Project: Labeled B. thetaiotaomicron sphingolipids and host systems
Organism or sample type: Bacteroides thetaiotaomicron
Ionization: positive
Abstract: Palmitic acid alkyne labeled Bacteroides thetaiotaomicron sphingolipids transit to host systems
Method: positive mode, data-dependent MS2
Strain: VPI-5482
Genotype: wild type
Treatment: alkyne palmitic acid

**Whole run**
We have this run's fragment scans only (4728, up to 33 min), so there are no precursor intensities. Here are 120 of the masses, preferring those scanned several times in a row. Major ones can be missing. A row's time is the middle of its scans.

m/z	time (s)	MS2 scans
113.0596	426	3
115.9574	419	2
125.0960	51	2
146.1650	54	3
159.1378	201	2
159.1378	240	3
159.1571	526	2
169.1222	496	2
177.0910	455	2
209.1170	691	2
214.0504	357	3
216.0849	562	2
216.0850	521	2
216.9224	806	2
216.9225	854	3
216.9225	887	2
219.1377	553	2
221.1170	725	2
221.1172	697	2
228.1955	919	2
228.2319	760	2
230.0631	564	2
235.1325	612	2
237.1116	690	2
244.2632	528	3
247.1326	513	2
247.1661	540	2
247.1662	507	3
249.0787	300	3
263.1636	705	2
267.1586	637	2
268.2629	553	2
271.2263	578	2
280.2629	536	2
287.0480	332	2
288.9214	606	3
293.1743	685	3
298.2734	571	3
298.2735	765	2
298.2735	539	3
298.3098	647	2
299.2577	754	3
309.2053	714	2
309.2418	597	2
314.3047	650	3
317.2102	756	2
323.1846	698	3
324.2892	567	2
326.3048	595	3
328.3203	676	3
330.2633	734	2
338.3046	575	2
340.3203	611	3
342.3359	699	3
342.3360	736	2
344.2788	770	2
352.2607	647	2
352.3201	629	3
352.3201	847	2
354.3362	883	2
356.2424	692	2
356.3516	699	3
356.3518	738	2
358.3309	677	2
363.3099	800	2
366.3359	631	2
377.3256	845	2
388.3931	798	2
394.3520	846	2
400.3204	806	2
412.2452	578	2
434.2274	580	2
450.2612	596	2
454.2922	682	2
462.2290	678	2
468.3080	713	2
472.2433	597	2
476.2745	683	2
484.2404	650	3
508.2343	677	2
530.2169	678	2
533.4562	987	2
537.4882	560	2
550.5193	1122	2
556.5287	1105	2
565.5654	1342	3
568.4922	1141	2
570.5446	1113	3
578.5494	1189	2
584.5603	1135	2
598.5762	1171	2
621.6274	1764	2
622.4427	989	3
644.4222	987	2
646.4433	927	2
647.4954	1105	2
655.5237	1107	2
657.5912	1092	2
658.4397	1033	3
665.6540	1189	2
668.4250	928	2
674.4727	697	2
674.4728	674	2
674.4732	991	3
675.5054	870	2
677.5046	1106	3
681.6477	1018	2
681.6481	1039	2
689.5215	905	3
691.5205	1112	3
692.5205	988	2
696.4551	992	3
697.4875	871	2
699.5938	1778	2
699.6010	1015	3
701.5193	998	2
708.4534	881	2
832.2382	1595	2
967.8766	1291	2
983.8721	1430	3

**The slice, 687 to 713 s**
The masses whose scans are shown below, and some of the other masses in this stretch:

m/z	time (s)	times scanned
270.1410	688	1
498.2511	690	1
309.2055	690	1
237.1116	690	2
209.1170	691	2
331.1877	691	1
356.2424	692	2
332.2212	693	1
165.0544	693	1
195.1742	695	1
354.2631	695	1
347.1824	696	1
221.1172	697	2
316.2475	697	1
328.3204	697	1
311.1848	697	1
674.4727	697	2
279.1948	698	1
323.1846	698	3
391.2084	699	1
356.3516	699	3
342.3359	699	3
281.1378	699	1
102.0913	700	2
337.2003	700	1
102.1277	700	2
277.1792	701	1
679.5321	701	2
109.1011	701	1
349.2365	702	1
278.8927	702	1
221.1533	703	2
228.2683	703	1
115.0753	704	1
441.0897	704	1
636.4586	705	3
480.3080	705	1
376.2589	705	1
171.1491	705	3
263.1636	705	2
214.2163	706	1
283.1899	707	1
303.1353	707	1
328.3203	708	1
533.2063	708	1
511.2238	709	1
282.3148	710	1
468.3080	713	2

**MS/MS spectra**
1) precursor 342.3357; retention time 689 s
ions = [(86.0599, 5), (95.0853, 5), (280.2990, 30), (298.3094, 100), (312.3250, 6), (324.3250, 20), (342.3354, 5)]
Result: Fragment formulas: 324.3250 C21H42NO+, 298.3094 C19H40NO+, 280.2990 C19H38N+. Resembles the [M+H]+ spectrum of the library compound (CCCCCCCCCCCCCCCCCNC(CO)C(=O)O, m/z 344.3159); the precursor differs by +CH2 -O. So [M+H]+ of C21H43NO2. The scaffold is a hypothesis.

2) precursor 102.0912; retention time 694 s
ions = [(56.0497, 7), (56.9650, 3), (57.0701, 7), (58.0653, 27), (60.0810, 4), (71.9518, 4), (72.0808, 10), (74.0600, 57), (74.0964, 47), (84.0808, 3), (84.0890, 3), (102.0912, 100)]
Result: Peaks explained: 74.0964 C4H12N+, 74.0600 C3H8NO+. Ion formula C5H12NO+; adduct and structure open.

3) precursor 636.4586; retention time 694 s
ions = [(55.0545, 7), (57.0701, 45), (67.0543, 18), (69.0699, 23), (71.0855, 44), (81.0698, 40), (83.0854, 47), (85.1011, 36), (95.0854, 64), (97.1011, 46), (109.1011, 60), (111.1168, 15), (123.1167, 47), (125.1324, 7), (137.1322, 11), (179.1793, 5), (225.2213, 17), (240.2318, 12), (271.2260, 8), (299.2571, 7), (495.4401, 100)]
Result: Assigned product ions: 495.4401 C31H59O4+, 95.0854 C7H11+. PE 28:0, C33H66NO8P, [M+H]+; phosphatidylethanolamine by its class-specific fragments.

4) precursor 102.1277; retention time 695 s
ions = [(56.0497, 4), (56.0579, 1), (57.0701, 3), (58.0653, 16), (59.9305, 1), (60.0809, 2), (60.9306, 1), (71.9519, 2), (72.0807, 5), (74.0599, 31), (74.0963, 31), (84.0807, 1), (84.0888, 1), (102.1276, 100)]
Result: Neutral losses: C2H4 to 74.0963. Assigned product ions: 74.0963 C4H12N+, 72.0807 C4H10N+, 58.0653 C3H8N+, 57.0701 C4H9+. Ion formula C6H16N+; adduct and structure open. Likely class: Organonitrogen compounds.

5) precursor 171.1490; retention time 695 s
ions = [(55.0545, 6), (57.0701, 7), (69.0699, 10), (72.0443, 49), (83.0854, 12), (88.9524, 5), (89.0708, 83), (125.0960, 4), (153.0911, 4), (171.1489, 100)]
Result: Fragments: 89.0708 C3H9N2O+, 72.0443 C3H6NO+. C9H19N2O+; most likely C9H18N2O as [M+H]+. No structure assigned.
Ranked candidates for C9H18N2O [M+H]+:
  3-Cyclohexyl-1,1-dimethylurea, CN(C)C(=O)NC1CCCCC1: 0.24
  none of these: 0.76

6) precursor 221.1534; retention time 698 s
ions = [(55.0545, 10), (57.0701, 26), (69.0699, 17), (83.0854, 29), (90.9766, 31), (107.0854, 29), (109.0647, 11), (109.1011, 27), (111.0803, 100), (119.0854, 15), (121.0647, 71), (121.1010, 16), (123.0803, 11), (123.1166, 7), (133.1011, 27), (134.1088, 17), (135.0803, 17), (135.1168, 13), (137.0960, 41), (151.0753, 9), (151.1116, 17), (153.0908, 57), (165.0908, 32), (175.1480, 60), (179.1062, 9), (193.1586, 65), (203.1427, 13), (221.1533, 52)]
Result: Ion formula C14H21O2+; adduct and structure open.

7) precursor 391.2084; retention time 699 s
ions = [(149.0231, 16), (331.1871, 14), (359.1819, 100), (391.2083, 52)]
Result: Neutral losses: CH4O to 359.1819, C2H4O2 to 331.1871. Fragment formulas: 359.1819 C19H28NaO5+, 331.1871 C18H28NaO4+, 149.0231 C8H5O3+. C20H32NaO6+; most likely C20H32O6 as [M+Na]+. No structure assigned.

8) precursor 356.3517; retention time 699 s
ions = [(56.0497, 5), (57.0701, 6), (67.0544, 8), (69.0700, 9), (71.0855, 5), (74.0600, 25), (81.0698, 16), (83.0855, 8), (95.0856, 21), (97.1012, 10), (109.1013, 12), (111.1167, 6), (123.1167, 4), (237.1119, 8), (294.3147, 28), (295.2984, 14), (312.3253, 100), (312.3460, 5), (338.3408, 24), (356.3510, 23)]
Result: Assigned ions: 338.3408 C22H44NO+, 312.3253 C20H42NO+, 294.3147 C20H40N+, 95.0856 C7H11+, 81.0698 C6H9+, 74.0600 C3H8NO+. C22H46NO2+; most likely C22H45NO2 as [M+H]+. No structure assigned.

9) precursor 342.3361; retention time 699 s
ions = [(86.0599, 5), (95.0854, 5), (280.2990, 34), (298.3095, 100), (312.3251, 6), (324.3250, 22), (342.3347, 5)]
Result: Assigned product ions: 324.3250 C21H42NO+, 298.3095 C19H40NO+, 280.2990 C19H38N+, 86.0599 C4H8NO+. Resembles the [M+H]+ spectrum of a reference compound (CCCCCCCCCCCCCCCCCNC(CO)C(=O)O, m/z 344.3159); the precursor differs by +CH2 -O. That gives C21H43NO2 ([M+H]+). The formula is firmer than the structure.

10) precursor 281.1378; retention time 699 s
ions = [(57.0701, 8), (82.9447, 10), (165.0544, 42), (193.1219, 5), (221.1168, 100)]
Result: Neutral losses: C2H4O2 to 221.1168. Best ion formula, uncertain: C15H21O5+.

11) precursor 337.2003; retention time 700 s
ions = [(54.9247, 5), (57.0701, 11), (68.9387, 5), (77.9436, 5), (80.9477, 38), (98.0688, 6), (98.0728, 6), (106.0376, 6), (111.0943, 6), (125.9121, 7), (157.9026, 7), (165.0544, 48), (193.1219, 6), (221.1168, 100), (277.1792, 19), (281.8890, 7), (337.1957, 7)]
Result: Neutral losses: C2H4O2 to 277.1792. Low-mass fragments fit 57.0701 C4H9+.

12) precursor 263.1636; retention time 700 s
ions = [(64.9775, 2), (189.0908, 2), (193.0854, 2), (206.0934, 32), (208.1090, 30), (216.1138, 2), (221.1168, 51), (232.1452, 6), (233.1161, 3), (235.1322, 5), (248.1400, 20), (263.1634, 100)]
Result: Fragment formulas: 235.1322 C14H19O3+, 233.1161 C14H17O3+, 221.1168 C13H17O3+, 189.0908 C12H13O2+. Ion formula C16H23O3+; adduct and structure open.

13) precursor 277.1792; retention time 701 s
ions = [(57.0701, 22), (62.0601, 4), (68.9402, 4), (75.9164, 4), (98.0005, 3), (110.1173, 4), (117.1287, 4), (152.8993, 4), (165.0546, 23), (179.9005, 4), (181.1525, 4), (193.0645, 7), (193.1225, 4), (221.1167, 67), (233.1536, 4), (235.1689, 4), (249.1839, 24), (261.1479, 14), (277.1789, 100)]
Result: Neutral losses: CO to 249.1839, C4H8 to 221.1167. Peaks explained: 249.1839 C16H25O2+, 221.1167 C13H17O3+, 165.0546 C9H9O3+. C17H25O3+; most likely C17H24O3 as [M+H]+. No structure assigned.
Ranked candidates for C17H24O3 [M+H]+:
  1-(3,5-ditert-butyl-4-hydroxyphenyl)propane-1,2-dione, CC(=O)C(=O)c1cc(C(C)(C)C)c(O)c(C(C)(C)C)c1: 0.09
  CC(C)(C)C1=CC(=CC(=O)CO)C=C(C(C)(C)C)C1=O: 0.03
  none of these: 0.88

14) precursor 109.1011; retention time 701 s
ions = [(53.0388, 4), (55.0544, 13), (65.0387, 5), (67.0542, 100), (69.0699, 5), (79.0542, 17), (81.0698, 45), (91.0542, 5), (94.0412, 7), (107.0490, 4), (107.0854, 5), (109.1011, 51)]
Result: Peaks explained: 81.0698 C6H9+, 67.0542 C5H7+. Ion formula C8H13+; adduct and structure open.

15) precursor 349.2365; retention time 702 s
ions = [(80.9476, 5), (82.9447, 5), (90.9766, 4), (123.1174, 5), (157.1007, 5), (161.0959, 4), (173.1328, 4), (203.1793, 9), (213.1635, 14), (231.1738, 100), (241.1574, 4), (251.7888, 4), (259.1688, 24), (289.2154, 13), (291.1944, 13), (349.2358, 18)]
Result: Neutral losses: C2H4O2 to 289.2154. Assigned product ions: 259.1688 C17H23O2+, 231.1738 C16H23O+, 213.1635 C16H21+. Best ion formula, uncertain: C21H33O4+.

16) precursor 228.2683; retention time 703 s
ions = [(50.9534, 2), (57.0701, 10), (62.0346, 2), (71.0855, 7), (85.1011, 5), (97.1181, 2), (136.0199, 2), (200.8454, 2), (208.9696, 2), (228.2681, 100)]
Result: Fragment formulas: 71.0855 C5H11+, 57.0701 C4H9+. Ion formula C15H34N+; adduct and structure open.

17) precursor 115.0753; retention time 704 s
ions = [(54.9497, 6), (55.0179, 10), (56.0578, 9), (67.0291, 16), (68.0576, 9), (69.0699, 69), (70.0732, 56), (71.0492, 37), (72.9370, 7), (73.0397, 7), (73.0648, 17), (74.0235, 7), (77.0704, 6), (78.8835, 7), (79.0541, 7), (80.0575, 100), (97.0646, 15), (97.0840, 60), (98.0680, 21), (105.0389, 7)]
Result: Neutral losses: H2O to 97.0646, C2H2O to 73.0648, CH2O2 to 69.0699. Fragments: 73.0648 C4H9O+, 71.0492 C4H7O+, 69.0699 C5H9+. C6H11O2+; most likely C6H10O2 as [M+H]+. No structure assigned.

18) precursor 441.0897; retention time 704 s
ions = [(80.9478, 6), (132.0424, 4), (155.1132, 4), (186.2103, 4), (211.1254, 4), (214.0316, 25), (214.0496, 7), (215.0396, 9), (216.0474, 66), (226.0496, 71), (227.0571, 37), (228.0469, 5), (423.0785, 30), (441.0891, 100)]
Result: Assigned ions: 423.0785 C15H13F2N8O3S+, 227.0571 C8H8FN4O3+, 215.0396 C7H8FN4OS+. Level 4: C15H14F2N8O4S | [M+H]+.

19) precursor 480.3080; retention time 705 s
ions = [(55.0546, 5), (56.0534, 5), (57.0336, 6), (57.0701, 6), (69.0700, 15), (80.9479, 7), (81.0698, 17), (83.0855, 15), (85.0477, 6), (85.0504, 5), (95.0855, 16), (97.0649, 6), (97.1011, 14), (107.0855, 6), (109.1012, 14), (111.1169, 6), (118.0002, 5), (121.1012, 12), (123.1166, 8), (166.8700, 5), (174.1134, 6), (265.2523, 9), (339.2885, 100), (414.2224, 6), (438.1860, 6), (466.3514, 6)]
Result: Fragments: 339.2885 C21H39O3+, 95.0855 C7H11+, 81.0698 C6H9+. LPE 18:1, C23H46NO7P, [M+H]+; lysophosphatidylethanolamine by its class-specific fragments. Double-bond position and branching are not determined.

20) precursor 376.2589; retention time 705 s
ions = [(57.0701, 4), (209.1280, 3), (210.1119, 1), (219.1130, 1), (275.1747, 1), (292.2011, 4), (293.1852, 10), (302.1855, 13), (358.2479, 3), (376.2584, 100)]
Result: Neutral losses: H2O to 358.2479. Assigned product ions: 302.1855 C17H24N3O2+, 293.1852 C16H25N2O3+, 292.2011 C16H26N3O2+. Likely CC(C)(C)C(=O)Nc1cc(NC(=O)C(C)(C)C)cc(NC(=O)C(C)(C)C)c1 (C21H33N3O3, [M+H]+). Likely class: Benzene and substituted derivatives.
Ranked candidates for C21H33N3O3 [M+H]+:
  CC(C)(C)C(=O)Nc1cc(NC(=O)C(C)(C)C)cc(NC(=O)C(C)(C)C)c1: 0.76
  none of these: 0.24

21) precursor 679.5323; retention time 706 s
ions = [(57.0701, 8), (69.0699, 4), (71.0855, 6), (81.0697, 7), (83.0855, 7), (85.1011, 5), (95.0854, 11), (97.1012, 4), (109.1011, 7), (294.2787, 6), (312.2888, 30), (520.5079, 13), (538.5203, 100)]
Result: Low-mass fragments fit 109.1011 C8H13+, 95.0854 C7H11+, 83.0855 C6H11+, 81.0697 C6H9+, 57.0701 C4H9+. Tentative formulas, best first: C43H72N2O2P+ 0.09.

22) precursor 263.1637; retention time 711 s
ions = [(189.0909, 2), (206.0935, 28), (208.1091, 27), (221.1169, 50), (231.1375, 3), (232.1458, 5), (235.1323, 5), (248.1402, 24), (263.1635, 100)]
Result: Assigned product ions: 235.1323 C14H19O3+, 231.1375 C15H19O2+, 221.1169 C13H17O3+, 189.0909 C12H13O2+. Ion formula C16H23O3+; adduct and structure open.

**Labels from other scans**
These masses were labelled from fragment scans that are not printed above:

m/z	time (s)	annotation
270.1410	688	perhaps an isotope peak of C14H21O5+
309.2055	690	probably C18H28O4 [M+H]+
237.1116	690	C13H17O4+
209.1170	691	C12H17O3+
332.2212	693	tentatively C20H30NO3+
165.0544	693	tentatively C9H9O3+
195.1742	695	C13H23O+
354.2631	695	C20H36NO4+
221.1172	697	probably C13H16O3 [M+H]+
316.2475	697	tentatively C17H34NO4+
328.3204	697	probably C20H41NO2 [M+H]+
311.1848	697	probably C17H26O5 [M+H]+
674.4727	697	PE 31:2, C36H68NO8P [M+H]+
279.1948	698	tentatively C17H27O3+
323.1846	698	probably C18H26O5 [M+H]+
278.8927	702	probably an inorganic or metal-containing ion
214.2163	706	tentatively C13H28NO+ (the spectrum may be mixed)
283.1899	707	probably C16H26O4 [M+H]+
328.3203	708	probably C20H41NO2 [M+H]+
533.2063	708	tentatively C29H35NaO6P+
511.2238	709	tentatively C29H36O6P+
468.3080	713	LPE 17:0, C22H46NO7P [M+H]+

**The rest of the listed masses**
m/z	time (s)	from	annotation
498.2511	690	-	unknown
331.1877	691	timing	probably [M+Na]+ of the molecule that gives 309.2055 (C18H28O4)
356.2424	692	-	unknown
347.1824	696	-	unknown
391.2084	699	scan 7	probably C20H32O6 [M+Na]+
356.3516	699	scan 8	probably C22H45NO2 [M+H]+
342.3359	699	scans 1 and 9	probably C21H43NO2 [M+H]+
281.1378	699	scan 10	tentatively C15H21O5+
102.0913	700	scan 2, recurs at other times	C5H12NO+ (perhaps background, or a peak's tail)
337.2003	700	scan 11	unknown
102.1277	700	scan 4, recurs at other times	C6H16N+ (perhaps background, or a peak's tail)
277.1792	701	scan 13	probably C17H24O3 [M+H]+
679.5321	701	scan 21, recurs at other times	unknown (perhaps background, or a peak's tail)
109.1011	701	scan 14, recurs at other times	C8H13+ (perhaps background, or a peak's tail)
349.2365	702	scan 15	tentatively C21H33O4+
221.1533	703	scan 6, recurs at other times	C14H21O2+ (perhaps background, or a peak's tail)
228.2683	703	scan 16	C15H34N+
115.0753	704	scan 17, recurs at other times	probably C6H10O2 [M+H]+ (perhaps background, or a peak's tail)
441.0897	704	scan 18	probably C15H14F2N8O4S [M+H]+
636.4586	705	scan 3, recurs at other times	PE 28:0, C33H66NO8P [M+H]+ (perhaps background, or a peak's tail)
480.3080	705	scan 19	LPE 18:1, C23H46NO7P [M+H]+
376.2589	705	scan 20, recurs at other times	likely CC(C)(C)C(=O)Nc1cc(NC(=O)C(C)(C)C)cc(NC(=O)C(C)(C)C)c1, C21H33N3O3 [M+H]+, usually a lab contaminant (perhaps background, or a peak's tail)
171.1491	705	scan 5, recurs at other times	probably C9H18N2O [M+H]+ (perhaps background, or a peak's tail)
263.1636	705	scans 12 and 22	C16H23O3+
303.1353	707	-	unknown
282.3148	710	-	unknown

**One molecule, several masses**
- At 690 s, 2 masses probably come from one molecule, C18H28O4: 309.2055 [M+H]+ and 331.1877 [M+Na]+.